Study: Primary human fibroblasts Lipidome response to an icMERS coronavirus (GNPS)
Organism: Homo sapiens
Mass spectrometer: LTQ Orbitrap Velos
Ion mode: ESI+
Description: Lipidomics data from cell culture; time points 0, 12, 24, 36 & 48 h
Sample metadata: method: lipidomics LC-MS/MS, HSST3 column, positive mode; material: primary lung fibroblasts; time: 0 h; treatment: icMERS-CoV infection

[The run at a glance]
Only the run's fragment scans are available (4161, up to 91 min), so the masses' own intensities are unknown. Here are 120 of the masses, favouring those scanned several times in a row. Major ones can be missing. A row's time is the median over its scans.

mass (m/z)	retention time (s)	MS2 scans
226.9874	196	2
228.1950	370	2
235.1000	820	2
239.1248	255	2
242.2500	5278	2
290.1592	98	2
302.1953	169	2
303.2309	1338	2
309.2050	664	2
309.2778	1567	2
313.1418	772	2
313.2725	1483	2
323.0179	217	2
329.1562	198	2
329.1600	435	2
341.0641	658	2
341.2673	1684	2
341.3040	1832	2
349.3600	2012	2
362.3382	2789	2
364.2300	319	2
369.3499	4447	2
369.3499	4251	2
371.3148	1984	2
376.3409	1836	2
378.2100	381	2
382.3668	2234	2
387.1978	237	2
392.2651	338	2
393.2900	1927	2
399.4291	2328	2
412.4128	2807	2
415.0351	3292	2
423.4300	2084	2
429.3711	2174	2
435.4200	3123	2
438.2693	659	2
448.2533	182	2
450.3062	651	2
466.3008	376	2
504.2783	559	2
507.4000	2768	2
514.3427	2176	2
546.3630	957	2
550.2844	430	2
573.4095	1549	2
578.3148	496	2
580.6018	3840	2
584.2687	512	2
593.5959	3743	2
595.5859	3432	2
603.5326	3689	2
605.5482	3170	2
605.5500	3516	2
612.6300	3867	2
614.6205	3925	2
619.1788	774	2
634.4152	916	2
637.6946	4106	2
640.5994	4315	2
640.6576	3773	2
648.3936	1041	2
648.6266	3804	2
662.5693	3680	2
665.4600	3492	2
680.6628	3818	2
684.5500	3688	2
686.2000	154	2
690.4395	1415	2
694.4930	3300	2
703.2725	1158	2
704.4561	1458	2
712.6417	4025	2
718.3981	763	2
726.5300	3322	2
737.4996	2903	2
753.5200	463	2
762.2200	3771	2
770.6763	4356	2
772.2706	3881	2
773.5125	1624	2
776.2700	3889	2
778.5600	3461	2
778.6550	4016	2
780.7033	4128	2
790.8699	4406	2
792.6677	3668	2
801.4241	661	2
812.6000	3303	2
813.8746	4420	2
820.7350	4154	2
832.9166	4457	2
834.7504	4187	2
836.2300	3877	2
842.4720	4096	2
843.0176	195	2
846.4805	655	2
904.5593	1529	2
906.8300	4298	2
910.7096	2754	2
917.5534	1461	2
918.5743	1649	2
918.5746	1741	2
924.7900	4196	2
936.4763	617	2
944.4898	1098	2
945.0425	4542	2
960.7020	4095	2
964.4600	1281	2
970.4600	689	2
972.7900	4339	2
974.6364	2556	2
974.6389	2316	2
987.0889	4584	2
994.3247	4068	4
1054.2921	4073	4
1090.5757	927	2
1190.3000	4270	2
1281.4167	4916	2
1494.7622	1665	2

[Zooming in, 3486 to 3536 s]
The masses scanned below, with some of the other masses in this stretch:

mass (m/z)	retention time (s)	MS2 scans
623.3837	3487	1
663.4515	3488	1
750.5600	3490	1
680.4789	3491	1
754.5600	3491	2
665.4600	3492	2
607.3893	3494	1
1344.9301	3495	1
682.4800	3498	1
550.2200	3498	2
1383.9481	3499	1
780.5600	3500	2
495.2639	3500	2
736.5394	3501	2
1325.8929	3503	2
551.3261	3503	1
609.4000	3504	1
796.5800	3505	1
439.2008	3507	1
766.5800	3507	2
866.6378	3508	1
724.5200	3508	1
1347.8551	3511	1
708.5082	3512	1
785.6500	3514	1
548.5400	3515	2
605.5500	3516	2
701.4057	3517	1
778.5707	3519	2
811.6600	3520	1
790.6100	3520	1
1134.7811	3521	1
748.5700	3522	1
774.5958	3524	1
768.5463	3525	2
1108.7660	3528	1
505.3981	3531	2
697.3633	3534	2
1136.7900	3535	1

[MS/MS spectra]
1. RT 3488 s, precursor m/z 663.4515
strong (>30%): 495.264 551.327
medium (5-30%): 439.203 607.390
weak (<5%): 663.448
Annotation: [M+H]+ of C42H63O4P; probably Tris(2,4-di-tert-butylphenyl)phosphate, CC(C)(C)c1ccc(OP(=O)(Oc2ccc(C(C)(C)C)cc2C(C)(C)C)Oc2ccc(C(C)(C)C)cc2C(C)(C)C)c(C(C)(C)C)c1 or a near isomer. Estimated probability 0.75. Class: Organic phosphoric acids and derivatives.
Structure candidates for C42H63O4P [M+H]+, most likely first: 40% Tris(2,4-di-tert-butylphenyl)phosphate, CC(C)(C)c1ccc(OP(=O)(Oc2ccc(C(C)(C)C)cc2C(C)(C)C)Oc2ccc(C(C)(C)C)cc2C(C)(C)C)c(C(C)(C)C)c1; 4% tris(3,5-ditert-butylphenyl) phosphate, CC(C)(C)c1cc(OP(=O)(Oc2cc(C(C)(C)C)cc(C(C)(C)C)c2)Oc2cc(C(C)(C)C)cc(C(C)(C)C)c2)cc(C(C)(C)C)c1; 56% not listed
Peak assignments: 439.203 C26H32O4P+; 495.264 C30H40O4P+; 551.327 C34H48O4P+; 607.390 C38H56O4P+ (C4H8 lost); 663.448 precursor

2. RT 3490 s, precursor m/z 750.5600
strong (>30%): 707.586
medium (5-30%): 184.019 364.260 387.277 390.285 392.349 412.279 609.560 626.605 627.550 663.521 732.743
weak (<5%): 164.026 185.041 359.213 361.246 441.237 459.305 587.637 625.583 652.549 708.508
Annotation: Ion formula probably C40H81NO9P+.

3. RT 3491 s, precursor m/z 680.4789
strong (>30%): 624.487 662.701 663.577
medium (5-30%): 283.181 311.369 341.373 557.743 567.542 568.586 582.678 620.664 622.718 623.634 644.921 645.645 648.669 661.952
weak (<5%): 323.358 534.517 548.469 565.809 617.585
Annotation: Ion formula probably C42H67NO4P+. Another ion of the same compound would help confirm this. Some main peaks are unassigned, so the spectrum may be mixed.

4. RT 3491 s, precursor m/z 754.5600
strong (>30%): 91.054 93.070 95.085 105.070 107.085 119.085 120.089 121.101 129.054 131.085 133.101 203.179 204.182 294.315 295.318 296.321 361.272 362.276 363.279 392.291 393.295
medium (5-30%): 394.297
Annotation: Fragments with one fitting formula: 133.101 C10H13+, 131.085 C10H11+, 121.101 C9H13+, 119.085 C9H11+, 107.085 C8H11+, 105.070 C8H9+, 95.085 C7H11+, 93.070 C7H9+, 91.054 C7H7+. Commonly read as 91.054 (benzyl or tropylium), though other structures fit.

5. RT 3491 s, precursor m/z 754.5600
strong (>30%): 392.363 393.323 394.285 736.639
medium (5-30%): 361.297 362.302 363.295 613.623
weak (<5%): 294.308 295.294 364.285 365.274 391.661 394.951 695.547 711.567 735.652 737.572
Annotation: Candidate ion formulas, none certain: C46H76NO7+ 0.38.

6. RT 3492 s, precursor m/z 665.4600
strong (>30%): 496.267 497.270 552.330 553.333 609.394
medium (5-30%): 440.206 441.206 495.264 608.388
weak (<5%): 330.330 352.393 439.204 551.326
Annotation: Ion formula probably C42H64O4P+. What was isolated is the M+2 isotope of that ion.

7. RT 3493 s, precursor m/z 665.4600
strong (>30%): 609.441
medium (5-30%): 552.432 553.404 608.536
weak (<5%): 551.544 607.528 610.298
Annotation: Tentatively Tris(2,4-di-tert-butylphenyl)phosphate, CC(C)(C)c1ccc(OP(=O)(Oc2ccc(C(C)(C)C)cc2C(C)(C)C)Oc2ccc(C(C)(C)C)cc2C(C)(C)C)c(C(C)(C)C)c1 (C42H63O4P, [M+H]+). What was isolated is the M+2 isotope of that ion. Estimated probability 0.50.

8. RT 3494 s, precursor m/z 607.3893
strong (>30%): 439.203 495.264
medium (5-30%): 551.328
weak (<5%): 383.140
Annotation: Ion C38H56O4P+, likely [M+H]+ of C38H55O4P; structure open. Estimated probability 0.88. Class: Organic phosphoric acids and derivatives.
Structure candidates for C38H55O4P [M+H]+, most likely first: 16% CC(C)(C)c1ccc(OP(=O)(Oc2ccc(C(C)(C)C)cc2C(C)(C)C)Oc2ccc(C(C)(C)C)cc2C(C)(C)C)cc1 (in silico); 4% (2-tert-butylphenyl) bis(2,4-ditert-butylphenyl) phosphate, CC(C)(C)c1ccc(OP(=O)(Oc2ccccc2C(C)(C)C)Oc2ccc(C(C)(C)C)cc2C(C)(C)C)c(C(C)(C)C)c1; 80% not listed
Peak assignments: 383.140 C22H24O4P+; 439.203 C26H32O4P+; 495.264 C30H40O4P+; 551.328 C34H48O4P+ (C4H8 lost)

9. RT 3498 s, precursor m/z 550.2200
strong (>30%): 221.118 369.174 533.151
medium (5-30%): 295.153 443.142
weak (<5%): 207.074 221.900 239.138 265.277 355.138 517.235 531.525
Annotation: Reads as siloxane background ion. A better scan would help confirm this. Estimated probability 0.93.

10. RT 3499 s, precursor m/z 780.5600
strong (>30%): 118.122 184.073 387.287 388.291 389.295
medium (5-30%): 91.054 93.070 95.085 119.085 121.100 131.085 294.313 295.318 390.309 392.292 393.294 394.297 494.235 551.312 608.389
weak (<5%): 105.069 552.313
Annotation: Fragments with one fitting formula: 131.085 C10H11+, 121.100 C9H13+, 119.085 C9H11+, 118.122 C6H16NO+, 95.085 C7H11+, 93.070 C7H9+, 91.054 C7H7+.

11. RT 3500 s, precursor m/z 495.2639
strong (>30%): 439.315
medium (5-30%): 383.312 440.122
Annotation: Ion formula C30H40O4P+; adduct and structure open. A better scan would help confirm this. Some main peaks are unassigned, so the spectrum may be mixed.

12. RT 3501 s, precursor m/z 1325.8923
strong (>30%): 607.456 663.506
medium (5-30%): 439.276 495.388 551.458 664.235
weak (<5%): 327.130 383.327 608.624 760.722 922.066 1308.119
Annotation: Ion formula C84H127O8P2+; adduct and structure open. Another ion of the same compound would help confirm this. Some main peaks are unassigned, so the spectrum may be mixed.

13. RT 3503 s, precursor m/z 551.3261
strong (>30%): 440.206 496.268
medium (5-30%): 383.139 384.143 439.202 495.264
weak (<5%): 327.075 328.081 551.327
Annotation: Ion formula probably C34H48O4P+. A better scan would help confirm this. Some main peaks are unassigned, so the spectrum may be mixed.

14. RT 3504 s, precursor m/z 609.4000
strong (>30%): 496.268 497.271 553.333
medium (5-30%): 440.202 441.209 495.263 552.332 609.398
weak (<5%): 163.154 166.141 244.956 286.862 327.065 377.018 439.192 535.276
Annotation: Candidate ion formulas, none certain: C34H57O9+ 0.10.

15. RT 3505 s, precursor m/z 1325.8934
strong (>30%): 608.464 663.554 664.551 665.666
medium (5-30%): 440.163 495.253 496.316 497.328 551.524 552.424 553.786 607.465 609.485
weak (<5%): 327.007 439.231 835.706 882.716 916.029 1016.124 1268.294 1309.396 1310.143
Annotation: Ion formula probably C84H127O8P2+. Another ion of the same compound would help confirm this. Some main peaks are unassigned, so the spectrum may be mixed.

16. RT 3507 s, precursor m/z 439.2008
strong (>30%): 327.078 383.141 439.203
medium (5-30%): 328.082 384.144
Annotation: Ion C26H32O4P+, likely [M+H]+ of C26H31O4P; structure open. Estimated probability 0.78.
Peak assignments: 327.078 C18H16O4P+; 383.141 C22H24O4P+ (C4H8 lost); 439.203 precursor

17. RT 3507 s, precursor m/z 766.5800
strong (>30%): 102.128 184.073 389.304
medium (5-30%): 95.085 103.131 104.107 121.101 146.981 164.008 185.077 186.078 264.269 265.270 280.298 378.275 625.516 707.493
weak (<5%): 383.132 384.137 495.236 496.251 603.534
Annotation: Fragments with one fitting formula: 121.101 C9H13+, 104.107 C5H14NO+, 102.128 C6H16N+, 95.085 C7H11+. Commonly read as 104.107 (choline), though other structures fit.

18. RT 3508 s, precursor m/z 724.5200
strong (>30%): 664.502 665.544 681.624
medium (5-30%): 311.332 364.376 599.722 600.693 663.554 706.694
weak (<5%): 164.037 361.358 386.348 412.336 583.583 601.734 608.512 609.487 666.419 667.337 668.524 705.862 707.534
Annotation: Ion formula probably C39H76NNaO7P+. Another ion of the same compound would help confirm this. Some main peaks are unassigned, so the spectrum may be mixed.

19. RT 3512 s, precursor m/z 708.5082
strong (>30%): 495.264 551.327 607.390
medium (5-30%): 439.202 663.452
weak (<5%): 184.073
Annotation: Precursor loses C2H7N to 663.452. Candidate ion formulas, none certain: C44H71NO4P+ 0.10.

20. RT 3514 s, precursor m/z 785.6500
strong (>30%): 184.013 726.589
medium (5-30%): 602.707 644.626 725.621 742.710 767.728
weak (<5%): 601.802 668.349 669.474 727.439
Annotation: Ion C45H90N2O6P+, likely [M+H]+ of C45H89N2O6P; structure open. Estimated probability 0.78.
Peak assignments: 725.621 C44H86O5P+ (CH4N2O lost)

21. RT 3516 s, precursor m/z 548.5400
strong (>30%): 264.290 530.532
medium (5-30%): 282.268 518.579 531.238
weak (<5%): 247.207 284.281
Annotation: Ion formula C36H70NO2+; adduct and structure open. A better scan would help confirm this. Some main peaks are unassigned, so the spectrum may be mixed.

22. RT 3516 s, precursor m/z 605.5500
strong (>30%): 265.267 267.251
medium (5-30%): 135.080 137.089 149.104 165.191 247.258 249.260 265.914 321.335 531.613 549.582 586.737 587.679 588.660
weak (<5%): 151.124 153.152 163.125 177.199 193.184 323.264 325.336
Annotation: Ion formula probably C39H73O4+. A better scan would help confirm this.

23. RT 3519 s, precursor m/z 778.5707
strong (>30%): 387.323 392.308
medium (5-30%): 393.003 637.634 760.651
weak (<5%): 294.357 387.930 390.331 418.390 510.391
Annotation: Ion formula C45H81NO7P+; adduct and structure open. Estimated probability 0.97. Class: Glycerophospholipids. A better scan would help confirm this.
Peak assignments: 387.323 C26H43O2+

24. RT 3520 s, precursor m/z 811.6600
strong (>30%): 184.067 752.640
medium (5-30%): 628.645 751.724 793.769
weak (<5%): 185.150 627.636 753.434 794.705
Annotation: Ion formula probably C47H92N2O6P+. Some main peaks are unassigned, so the spectrum may be mixed.

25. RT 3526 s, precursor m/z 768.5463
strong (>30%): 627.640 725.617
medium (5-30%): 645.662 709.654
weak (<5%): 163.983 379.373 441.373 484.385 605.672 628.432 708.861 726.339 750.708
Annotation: Ion formula C41H80NNaO8P+; adduct and structure open. A better scan would help confirm this. Some main peaks are unassigned, so the spectrum may be mixed.

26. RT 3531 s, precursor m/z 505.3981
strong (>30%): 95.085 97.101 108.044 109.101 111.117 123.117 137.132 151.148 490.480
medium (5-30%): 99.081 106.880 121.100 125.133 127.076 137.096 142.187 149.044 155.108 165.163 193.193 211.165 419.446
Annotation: Fragments with one fitting formula: 165.163 C12H21+, 151.148 C11H19+, 137.132 C10H17+, 137.096 C9H13O+, 127.076 C7H11O2+, 125.133 C9H17+, 123.117 C9H15+, 121.100 C9H13+, 111.117 C8H15+, 109.101 C8H13+, 99.081 C6H11O+, 97.101 C7H13+, 95.085 C7H11+. Candidate ion formulas, none certain: C30H53N2O4+ 0.44.

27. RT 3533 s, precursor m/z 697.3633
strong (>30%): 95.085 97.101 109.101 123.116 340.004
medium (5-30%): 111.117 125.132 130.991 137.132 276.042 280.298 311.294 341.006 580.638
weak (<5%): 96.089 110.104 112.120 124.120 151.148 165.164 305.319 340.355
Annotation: Fragments with one fitting formula: 137.132 C10H17+, 125.132 C9H17+, 123.116 C9H15+, 111.117 C8H15+, 109.101 C8H13+, 97.101 C7H13+, 95.085 C7H11+.

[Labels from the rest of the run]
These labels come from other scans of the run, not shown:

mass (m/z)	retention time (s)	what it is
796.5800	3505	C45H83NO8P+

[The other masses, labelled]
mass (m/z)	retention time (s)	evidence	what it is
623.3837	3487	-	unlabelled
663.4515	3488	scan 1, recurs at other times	likely Tris(2,4-di-tert-butylphenyl)phosphate or an isomer, C42H63O4P [M+H]+, usually a lab contaminant (perhaps background, or a peak's tail)
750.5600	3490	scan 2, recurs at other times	tentatively C40H81NO9P+ (perhaps background, or a peak's tail)
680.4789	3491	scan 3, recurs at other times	tentatively C42H67NO4P+ (the spectrum may be mixed) (perhaps background, or a peak's tail)
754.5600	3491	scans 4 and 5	unlabelled
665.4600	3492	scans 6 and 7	perhaps an isotope peak of C42H64O4P+
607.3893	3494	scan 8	probably C38H55O4P [M+H]+
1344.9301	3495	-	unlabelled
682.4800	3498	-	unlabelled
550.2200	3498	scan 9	probably a siloxane background ion
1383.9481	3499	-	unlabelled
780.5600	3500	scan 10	unlabelled
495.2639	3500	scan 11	probably C30H40O4P+ (the spectrum may be mixed)
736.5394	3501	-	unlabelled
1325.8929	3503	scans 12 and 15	probably C84H127O8P2+ (the spectrum may be mixed)
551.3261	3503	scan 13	tentatively C34H48O4P+ (the spectrum may be mixed)
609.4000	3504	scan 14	unlabelled
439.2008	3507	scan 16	probably C26H31O4P [M+H]+
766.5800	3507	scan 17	unlabelled
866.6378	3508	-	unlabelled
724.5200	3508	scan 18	tentatively C39H76NNaO7P+ (the spectrum may be mixed)
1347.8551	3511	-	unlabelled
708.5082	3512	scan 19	unlabelled
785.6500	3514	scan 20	probably C45H89N2O6P [M+H]+
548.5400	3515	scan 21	probably C36H70NO2+ (the spectrum may be mixed)
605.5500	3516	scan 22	tentatively C39H73O4+
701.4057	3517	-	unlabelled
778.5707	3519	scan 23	probably C45H81NO7P+
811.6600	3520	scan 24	tentatively C47H92N2O6P+ (the spectrum may be mixed)
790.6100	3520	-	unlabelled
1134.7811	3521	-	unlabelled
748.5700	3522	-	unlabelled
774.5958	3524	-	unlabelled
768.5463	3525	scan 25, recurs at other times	probably C41H80NNaO8P+ (the spectrum may be mixed) (perhaps background, or a peak's tail)
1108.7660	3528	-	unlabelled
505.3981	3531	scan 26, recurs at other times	unlabelled (perhaps background, or a peak's tail)
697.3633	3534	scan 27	unlabelled
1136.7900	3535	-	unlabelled